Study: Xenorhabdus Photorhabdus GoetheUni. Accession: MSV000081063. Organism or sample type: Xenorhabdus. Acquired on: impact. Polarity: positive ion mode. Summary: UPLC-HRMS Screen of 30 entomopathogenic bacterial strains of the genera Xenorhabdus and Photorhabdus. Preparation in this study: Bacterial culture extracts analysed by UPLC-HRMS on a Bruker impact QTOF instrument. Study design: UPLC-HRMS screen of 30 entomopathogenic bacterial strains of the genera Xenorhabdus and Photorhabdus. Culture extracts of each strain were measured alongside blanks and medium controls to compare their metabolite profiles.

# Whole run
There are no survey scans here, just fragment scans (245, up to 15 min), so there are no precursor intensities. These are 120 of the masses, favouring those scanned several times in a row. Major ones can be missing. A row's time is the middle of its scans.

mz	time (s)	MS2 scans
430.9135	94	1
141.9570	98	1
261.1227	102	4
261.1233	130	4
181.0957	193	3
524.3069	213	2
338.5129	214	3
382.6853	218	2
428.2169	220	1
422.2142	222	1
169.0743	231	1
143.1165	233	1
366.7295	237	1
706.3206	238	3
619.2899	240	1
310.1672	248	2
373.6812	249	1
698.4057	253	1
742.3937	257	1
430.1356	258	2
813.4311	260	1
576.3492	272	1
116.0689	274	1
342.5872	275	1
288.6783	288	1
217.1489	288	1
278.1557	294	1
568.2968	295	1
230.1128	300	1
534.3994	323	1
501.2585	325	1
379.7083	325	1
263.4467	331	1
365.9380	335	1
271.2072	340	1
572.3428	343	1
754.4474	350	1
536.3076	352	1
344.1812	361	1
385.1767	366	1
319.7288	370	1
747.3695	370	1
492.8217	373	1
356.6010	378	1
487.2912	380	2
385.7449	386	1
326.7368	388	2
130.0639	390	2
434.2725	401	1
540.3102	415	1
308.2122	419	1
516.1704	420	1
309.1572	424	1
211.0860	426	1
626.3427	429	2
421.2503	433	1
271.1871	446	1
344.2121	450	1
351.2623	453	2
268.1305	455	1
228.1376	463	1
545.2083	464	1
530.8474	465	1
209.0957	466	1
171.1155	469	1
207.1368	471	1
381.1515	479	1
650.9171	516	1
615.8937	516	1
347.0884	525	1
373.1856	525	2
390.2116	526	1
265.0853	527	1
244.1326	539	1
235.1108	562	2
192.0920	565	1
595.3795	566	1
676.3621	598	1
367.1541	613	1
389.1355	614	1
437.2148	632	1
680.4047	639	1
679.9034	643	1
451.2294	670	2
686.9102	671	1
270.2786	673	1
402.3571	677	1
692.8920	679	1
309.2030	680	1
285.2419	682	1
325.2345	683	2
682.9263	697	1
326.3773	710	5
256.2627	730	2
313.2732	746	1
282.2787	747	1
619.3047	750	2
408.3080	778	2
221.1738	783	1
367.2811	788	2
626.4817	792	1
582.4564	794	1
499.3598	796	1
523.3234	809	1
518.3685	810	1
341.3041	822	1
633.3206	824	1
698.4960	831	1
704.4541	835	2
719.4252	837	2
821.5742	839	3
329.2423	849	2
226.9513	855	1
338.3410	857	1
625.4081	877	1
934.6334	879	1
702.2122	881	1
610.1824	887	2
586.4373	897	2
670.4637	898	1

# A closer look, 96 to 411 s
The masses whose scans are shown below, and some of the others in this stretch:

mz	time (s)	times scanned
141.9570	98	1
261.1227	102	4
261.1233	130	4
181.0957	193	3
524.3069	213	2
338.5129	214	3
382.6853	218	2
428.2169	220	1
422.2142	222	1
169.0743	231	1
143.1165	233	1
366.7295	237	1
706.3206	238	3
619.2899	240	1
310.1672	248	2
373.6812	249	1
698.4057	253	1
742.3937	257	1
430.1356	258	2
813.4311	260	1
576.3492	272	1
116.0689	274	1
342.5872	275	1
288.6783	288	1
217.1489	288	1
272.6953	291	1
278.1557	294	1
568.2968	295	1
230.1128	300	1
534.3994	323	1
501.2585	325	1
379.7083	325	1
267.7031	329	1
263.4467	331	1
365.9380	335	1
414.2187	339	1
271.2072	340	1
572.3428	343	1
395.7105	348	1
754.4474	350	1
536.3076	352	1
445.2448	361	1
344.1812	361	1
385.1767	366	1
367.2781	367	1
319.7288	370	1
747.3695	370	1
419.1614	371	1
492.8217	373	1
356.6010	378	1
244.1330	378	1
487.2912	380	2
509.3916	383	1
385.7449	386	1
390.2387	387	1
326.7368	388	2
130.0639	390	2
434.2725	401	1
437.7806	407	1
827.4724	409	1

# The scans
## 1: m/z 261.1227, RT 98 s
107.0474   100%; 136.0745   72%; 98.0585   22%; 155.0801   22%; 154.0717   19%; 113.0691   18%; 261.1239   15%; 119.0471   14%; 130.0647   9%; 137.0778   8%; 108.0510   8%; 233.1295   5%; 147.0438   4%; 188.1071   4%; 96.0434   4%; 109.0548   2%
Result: Neutral formula C14H16N2O3 ([M+H]+); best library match cyclo(tyrosyl-prolyl), SMILES O=C1C(Cc2ccc(O)cc2)N=C(O)C2CCCN12.
Annotated peaks:
- m/z 98.0585 C5H8NO+
- m/z 107.0474 C7H7O+ hydroxybenzyl
- m/z 113.0691 C5H9N2O+
- m/z 119.0471 C8H7O+
- m/z 136.0745 C8H10NO+ tyrosine immonium
- m/z 147.0438 C9H7O2+
- m/z 155.0801 C7H11N2O2+
- m/z 188.1071 C12H14NO+
- m/z 261.1239 precursor

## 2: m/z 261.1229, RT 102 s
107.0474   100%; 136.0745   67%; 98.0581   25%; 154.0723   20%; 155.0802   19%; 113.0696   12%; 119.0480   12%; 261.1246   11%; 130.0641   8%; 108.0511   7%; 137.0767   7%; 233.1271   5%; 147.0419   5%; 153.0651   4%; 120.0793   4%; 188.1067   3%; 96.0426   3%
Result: Neutral formula C14H16N2O3 ([M+H]+); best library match cyclo(tyrosyl-prolyl), SMILES O=C1C(Cc2ccc(O)cc2)N=C(O)C2CCCN12.
Annotated peaks:
- m/z 98.0581 C5H8NO+
- m/z 107.0474 C7H7O+ hydroxybenzyl
- m/z 113.0696 C5H9N2O+
- m/z 119.0480 C8H7O+
- m/z 136.0745 C8H10NO+ tyrosine immonium
- m/z 147.0419 C9H7O2+
- m/z 153.0651 C7H9N2O2+
- m/z 155.0802 C7H11N2O2+
- m/z 188.1067 C12H14NO+
- m/z 233.1271 C13H17N2O2+

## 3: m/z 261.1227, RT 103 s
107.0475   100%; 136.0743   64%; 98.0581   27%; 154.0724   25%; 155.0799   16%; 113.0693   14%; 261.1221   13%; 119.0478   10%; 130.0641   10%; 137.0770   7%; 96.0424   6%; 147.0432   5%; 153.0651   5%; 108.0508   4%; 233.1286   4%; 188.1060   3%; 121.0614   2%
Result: [M+H]+, C14H16N2O3, C1(Cc2ccc(O)cc2)N=C(O)C2CCCN2C1=O, cyclo(tyrosyl-prolyl) [level 2].
Annotated peaks:
- m/z 98.0581 C5H8NO+
- m/z 107.0475 C7H7O+ hydroxybenzyl
- m/z 113.0693 C5H9N2O+
- m/z 119.0478 C8H7O+
- m/z 136.0743 C8H10NO+ tyrosine immonium
- m/z 147.0432 C9H7O2+
- m/z 153.0651 C7H9N2O2+
- m/z 155.0799 C7H11N2O2+
- m/z 188.1060 C12H14NO+
- m/z 233.1286 C13H17N2O2+
- m/z 261.1221 precursor

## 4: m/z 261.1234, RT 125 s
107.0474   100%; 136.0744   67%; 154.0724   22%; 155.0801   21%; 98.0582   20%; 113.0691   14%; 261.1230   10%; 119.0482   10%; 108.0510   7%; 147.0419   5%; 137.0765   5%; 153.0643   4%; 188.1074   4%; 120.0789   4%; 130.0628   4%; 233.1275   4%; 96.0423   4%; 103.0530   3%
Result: Level 2: cyclo(tyrosyl-prolyl) | C14H16N2O3 | [M+H]+ | O=C1C(Cc2ccc(O)cc2)N=C(O)C2CCCN12.
Annotated peaks:
- m/z 98.0582 C5H8NO+
- m/z 107.0474 C7H7O+ hydroxybenzyl
- m/z 113.0691 C5H9N2O+
- m/z 119.0482 C8H7O+
- m/z 136.0744 C8H10NO+ tyrosine immonium
- m/z 147.0419 C9H7O2+
- m/z 153.0643 C7H9N2O2+
- m/z 155.0801 C7H11N2O2+
- m/z 233.1275 C13H17N2O2+
- m/z 261.1230 precursor

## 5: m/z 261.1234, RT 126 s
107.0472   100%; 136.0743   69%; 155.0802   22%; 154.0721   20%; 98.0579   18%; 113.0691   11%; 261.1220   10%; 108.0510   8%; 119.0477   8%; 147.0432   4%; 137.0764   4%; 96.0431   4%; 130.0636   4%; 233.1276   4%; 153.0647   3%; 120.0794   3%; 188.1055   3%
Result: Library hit: cyclo(tyrosyl-prolyl); C14H16N2O3; [M+H]+; O=C1C(Cc2ccc(O)cc2)N=C(O)C2CCCN12.
Annotated peaks:
- m/z 98.0579 C5H8NO+
- m/z 107.0472 C7H7O+ hydroxybenzyl
- m/z 113.0691 C5H9N2O+
- m/z 119.0477 C8H7O+
- m/z 136.0743 C8H10NO+ tyrosine immonium
- m/z 147.0432 C9H7O2+
- m/z 153.0647 C7H9N2O2+
- m/z 155.0802 C7H11N2O2+
- m/z 188.1055 C12H14NO+
- m/z 233.1276 C13H17N2O2+
- m/z 261.1220 precursor

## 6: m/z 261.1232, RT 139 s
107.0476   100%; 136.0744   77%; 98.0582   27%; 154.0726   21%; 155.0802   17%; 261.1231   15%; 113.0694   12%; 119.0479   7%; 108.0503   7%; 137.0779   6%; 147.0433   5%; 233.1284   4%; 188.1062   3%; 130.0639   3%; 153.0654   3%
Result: Putatively cyclo(tyrosyl-prolyl) (C14H16N2O3, [M+H]+): O=C1C(Cc2ccc(O)cc2)N=C(O)C2CCCN12.
Annotated peaks:
- m/z 98.0582 C5H8NO+
- m/z 107.0476 C7H7O+ hydroxybenzyl
- m/z 113.0694 C5H9N2O+
- m/z 119.0479 C8H7O+
- m/z 136.0744 C8H10NO+ tyrosine immonium
- m/z 147.0433 C9H7O2+
- m/z 153.0654 C7H9N2O2+
- m/z 155.0802 C7H11N2O2+
- m/z 188.1062 C12H14NO+
- m/z 233.1284 C13H17N2O2+
- m/z 261.1231 precursor

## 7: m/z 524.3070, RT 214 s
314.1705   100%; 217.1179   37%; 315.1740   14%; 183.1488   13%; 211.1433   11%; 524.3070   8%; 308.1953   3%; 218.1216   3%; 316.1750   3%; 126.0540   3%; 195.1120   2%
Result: Ion C25H42N5O7+, likely [M+H]+ of C25H41N5O7; structure open. Estimated probability 0.99. Likely class: Polypeptides.
Annotated peaks:
- m/z 183.1488 C10H19N2O+
- m/z 211.1433 C11H19N2O2+
- m/z 524.3070 precursor
Ranked candidates for C25H41N5O7 [M+H]+:
- CCC(C)C(NC(=O)C1CCCN1)C(=O)N1CCCC1C(=O)N1CCCC1C(=O)NC(C(=O)O)C(C)O (in silico), p=0.16
- CC(C)CC(NC(=O)C1CCCN1)C(=O)N1CCCC1C(=O)N1CCCC1C(=O)NC(C(=O)O)C(C)O (in silico), p=0.08
- none of these, p=0.76

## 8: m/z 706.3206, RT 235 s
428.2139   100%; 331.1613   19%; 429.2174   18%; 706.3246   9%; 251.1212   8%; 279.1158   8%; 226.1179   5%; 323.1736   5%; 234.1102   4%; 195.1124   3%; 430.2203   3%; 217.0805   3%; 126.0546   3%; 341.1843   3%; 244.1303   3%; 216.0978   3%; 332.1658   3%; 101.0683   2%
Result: Ion C32H48N7O9S+, likely [M+H]+ of C32H47N7O9S; structure open. Estimated probability 0.98. Likely class: Polypeptides.
Ranked candidates for C32H47N7O9S [M+H]+:
- CSCCC(N)C(=O)NC(Cc1ccccc1)C(=O)N1CCCC1C(=O)N1CCCC1C(=O)NC(CCC(N)=O)C(=O)NC(CO)C(=O)O (in silico), p=0.21
- none of these, p=0.79

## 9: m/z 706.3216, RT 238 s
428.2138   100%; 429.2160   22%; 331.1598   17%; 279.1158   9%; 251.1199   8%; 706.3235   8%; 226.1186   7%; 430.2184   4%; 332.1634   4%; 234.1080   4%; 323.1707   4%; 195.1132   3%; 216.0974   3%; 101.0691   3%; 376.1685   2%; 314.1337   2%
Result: Ion C32H48N7O9S+, likely [M+H]+ of C32H47N7O9S; structure open. Estimated probability 0.98. Likely class: Polypeptides.
Ranked candidates for C32H47N7O9S [M+H]+:
- CSCCC(N)C(=O)NC(Cc1ccccc1)C(=O)N1CCCC1C(=O)N1CCCC1C(=O)NC(CCC(N)=O)C(=O)NC(CO)C(=O)O (in silico), p=0.21
- none of these, p=0.79

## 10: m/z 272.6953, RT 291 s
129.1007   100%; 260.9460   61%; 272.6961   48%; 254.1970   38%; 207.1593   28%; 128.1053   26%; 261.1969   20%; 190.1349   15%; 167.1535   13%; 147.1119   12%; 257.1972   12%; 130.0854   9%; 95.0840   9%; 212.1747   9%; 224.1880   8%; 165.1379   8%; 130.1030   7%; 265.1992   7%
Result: No annotation.

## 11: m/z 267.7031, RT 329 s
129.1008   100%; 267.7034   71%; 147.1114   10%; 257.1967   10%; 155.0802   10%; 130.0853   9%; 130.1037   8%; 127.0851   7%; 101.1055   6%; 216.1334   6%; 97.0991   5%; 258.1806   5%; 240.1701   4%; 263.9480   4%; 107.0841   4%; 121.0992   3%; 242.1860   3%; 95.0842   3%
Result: Unassigned.

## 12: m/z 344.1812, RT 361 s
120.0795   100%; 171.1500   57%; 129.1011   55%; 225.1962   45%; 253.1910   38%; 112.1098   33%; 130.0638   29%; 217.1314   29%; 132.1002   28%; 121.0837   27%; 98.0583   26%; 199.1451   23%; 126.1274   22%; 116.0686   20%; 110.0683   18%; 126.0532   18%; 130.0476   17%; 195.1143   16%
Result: Small ions: 126.1274 C8H16N+, 116.0686 C5H10NO2+, 112.1098 C7H14N+.

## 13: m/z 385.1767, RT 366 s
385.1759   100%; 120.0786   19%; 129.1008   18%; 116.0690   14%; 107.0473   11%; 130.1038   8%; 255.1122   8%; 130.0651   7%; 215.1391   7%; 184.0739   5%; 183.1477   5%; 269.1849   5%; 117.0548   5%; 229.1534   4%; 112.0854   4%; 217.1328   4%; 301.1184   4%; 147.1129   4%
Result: Small ions: 116.0690 C5H10NO2+. Formula candidates: C18H29N2O5S+, score 0.10.

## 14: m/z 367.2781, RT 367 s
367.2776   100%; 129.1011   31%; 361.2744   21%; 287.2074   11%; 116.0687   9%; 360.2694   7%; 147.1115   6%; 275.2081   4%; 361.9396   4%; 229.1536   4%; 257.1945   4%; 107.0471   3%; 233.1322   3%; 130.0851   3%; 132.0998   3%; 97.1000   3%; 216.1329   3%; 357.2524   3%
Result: Small ions: 116.0687 C5H10NO2+, 97.1000 C7H13+.

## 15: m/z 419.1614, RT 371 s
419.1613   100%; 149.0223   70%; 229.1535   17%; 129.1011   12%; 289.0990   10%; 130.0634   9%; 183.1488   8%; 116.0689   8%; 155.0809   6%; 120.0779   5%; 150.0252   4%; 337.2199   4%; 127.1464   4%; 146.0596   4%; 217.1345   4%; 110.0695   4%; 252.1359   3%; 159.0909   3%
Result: Best ion formula, uncertain: C19H28N2NaO5S+. This ion alone may not settle the call. Estimated probability 0.62.
Annotated peaks:
- m/z 116.0689 C5H10NO2+
- m/z 127.1464 C9H19+
- m/z 129.1011 C6H13N2O+
- m/z 130.0634 C9H8N+
- m/z 146.0596 C9H8NO+
- m/z 149.0223 C8H5O3+
- m/z 159.0909 C10H11N2+
- m/z 183.1488 C10H19N2O+
- m/z 217.1345 C10H21N2OS+
- m/z 419.1613 precursor

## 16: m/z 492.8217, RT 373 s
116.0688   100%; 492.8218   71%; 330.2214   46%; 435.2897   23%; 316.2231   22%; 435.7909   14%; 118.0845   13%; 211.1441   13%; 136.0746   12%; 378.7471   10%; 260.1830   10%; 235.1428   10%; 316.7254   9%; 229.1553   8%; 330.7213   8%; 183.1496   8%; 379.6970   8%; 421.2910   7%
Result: Small ions: 118.0845 C5H12NO2+, 116.0688 C5H10NO2+.

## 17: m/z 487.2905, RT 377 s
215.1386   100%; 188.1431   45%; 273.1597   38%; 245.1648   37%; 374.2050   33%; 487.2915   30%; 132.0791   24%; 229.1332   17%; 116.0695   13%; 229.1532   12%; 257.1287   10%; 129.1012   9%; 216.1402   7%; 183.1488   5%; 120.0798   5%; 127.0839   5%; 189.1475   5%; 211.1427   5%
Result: Ion C26H39N4O5+, likely [M+H]+ of C26H38N4O5; structure open. Estimated probability 0.76.
Annotated peaks:
- m/z 116.0695 C5H10NO2+
- m/z 120.0798 C8H10N+
- m/z 127.0839 C6H11N2O+
- m/z 129.1012 C6H13N2O+
- m/z 132.0791 C9H10N+
- m/z 183.1488 C10H19N2O+
- m/z 188.1431 C13H18N+
- m/z 211.1427 C11H19N2O2+
- m/z 229.1332 C14H17N2O+
- m/z 229.1532 C11H21N2O3+
- m/z 245.1648 C15H21N2O+
- m/z 273.1597 C16H21N2O2+
- m/z 487.2915 precursor

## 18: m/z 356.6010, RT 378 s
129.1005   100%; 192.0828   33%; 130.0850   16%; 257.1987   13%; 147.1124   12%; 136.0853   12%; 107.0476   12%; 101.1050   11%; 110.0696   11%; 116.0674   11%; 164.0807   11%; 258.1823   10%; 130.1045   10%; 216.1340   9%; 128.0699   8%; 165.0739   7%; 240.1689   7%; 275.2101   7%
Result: Small ions: 101.1050 C5H13N2+.

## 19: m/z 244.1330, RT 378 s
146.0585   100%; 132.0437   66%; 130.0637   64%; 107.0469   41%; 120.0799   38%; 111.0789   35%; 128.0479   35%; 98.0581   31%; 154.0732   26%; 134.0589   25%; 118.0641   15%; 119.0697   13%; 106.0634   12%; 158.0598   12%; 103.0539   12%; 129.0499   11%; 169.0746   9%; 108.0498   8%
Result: Best ion formula, uncertain: C15H18NO2+. Estimated probability 0.65.
Annotated peaks:
- m/z 98.0581 C5H8NO+
- m/z 103.0539 C8H7+
- m/z 106.0634 C7H8N+
- m/z 107.0469 C7H7O+
- m/z 111.0789 C7H11O+
- m/z 118.0641 C8H8N+
- m/z 120.0799 C8H10N+
- m/z 128.0479 C9H6N+
- m/z 130.0637 C9H8N+
- m/z 132.0437 C8H6NO+
- m/z 134.0589 C8H8NO+
- m/z 146.0585 C9H8NO+
- m/z 158.0598 C10H8NO+

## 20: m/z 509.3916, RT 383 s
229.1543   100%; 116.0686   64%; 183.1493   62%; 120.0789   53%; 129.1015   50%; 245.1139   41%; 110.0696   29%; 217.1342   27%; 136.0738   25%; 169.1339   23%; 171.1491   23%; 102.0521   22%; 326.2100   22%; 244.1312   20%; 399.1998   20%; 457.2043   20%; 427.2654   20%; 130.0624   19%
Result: Small ions: 169.1339 C9H17N2O+, 116.0686 C5H10NO2+.

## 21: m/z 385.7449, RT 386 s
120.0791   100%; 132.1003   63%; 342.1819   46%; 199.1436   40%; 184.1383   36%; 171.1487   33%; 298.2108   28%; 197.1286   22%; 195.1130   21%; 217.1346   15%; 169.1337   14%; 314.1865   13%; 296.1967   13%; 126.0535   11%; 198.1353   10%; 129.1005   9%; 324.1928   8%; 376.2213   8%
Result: Small ions: 169.1337 C9H17N2O+.

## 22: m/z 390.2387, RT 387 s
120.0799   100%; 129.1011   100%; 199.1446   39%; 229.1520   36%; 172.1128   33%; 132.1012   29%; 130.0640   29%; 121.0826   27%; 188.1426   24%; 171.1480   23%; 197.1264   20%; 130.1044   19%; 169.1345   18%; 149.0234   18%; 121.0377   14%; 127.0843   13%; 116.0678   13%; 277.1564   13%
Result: Best ion formula, uncertain: C21H32N3O4+. This scan alone may not settle the call. Estimated probability 0.75.
Annotated peaks:
- m/z 116.0678 C5H10NO2+
- m/z 120.0799 C8H10N+
- m/z 121.0377 C6H5N2O+
- m/z 127.0843 C6H11N2O+
- m/z 129.1011 C6H13N2O+
- m/z 130.0640 C9H8N+
- m/z 132.1012 C6H14NO2+
- m/z 149.0234 C8H5O3+
- m/z 171.1480 C9H19N2O+
- m/z 188.1426 C13H18N+
- m/z 197.1264 C10H17N2O2+
- m/z 199.1446 C15H19+
- m/z 229.1520 C11H21N2O3+
- m/z 277.1564 C20H21O+

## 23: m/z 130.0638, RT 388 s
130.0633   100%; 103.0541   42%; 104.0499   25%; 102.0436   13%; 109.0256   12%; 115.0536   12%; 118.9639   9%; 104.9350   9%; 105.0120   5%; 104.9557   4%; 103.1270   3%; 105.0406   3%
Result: Ion formula C9H8N+; adduct and structure open. Estimated probability 0.95.
Annotated peaks:
- m/z 103.0541 C8H7+
- m/z 104.0499 C7H6N+
- m/z 130.0633 precursor
Ranked candidates for C9H7N [M+H]+:
- Quinoline, c1ccc2ncccc2c1, p=0.13
- Isoquinoline, c1ccc2cnccc2c1, p=0.07
- none of these, p=0.80

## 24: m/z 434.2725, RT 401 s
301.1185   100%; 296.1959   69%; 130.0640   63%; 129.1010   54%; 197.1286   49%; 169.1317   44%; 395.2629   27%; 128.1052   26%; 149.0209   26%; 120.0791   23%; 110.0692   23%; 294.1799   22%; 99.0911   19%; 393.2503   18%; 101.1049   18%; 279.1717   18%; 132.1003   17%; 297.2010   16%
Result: Small ions: 101.1049 C5H13N2+, 99.0911 C5H11N2+.

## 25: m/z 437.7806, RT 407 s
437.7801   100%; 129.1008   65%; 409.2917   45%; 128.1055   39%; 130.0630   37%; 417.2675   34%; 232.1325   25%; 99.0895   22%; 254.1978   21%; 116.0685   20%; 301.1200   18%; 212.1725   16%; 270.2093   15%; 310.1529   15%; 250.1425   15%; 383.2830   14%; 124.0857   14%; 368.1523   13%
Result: Small ions: 116.0685 C5H10NO2+, 99.0895 C5H11N2+.

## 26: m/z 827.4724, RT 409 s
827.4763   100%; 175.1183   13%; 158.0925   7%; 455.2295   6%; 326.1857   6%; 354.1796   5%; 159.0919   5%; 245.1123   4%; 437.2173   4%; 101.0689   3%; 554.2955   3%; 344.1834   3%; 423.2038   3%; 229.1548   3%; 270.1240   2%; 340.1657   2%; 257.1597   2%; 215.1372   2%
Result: Small ions: 101.0689 C4H9N2O+.

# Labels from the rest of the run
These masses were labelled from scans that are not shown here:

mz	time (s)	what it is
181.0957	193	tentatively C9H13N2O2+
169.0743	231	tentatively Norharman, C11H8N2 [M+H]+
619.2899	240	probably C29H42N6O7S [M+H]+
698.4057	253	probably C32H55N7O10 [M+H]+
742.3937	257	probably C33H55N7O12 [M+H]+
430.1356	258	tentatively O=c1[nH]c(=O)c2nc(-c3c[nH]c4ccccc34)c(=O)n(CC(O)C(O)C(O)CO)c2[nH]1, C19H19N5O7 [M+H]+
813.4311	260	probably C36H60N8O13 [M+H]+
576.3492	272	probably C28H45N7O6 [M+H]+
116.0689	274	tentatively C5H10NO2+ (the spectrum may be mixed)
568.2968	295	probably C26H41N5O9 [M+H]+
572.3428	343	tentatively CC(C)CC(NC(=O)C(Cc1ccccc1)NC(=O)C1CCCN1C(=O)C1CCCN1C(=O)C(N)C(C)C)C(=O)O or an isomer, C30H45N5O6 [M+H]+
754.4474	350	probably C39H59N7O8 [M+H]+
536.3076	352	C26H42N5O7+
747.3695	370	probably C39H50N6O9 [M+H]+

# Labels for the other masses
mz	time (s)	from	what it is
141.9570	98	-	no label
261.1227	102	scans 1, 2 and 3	putatively cyclo(tyrosyl-prolyl), C14H16N2O3 [M+H]+
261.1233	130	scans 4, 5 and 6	putatively cyclo(tyrosyl-prolyl), C14H16N2O3 [M+H]+
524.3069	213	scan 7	probably C25H41N5O7 [M+H]+
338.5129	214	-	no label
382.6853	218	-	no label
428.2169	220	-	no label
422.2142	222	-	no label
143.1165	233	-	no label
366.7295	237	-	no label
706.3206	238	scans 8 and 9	probably C32H47N7O9S [M+H]+
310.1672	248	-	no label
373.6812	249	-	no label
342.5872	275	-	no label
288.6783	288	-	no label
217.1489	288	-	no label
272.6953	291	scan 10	no label
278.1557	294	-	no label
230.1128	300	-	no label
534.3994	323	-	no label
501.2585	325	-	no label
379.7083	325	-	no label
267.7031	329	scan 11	no label
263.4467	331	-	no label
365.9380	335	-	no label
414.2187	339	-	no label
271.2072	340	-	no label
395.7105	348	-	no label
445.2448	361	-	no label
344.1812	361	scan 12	no label
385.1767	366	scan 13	no label
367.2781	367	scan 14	no label
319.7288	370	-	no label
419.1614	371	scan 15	tentatively C19H28N2NaO5S+
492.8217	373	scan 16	no label
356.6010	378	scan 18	no label
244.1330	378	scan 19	tentatively C15H18NO2+
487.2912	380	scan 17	probably C26H38N4O5 [M+H]+
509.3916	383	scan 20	no label
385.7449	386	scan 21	no label
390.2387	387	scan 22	tentatively C21H32N3O4+
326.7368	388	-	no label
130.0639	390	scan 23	C9H8N+
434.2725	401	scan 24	no label
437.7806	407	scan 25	no label
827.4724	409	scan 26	no label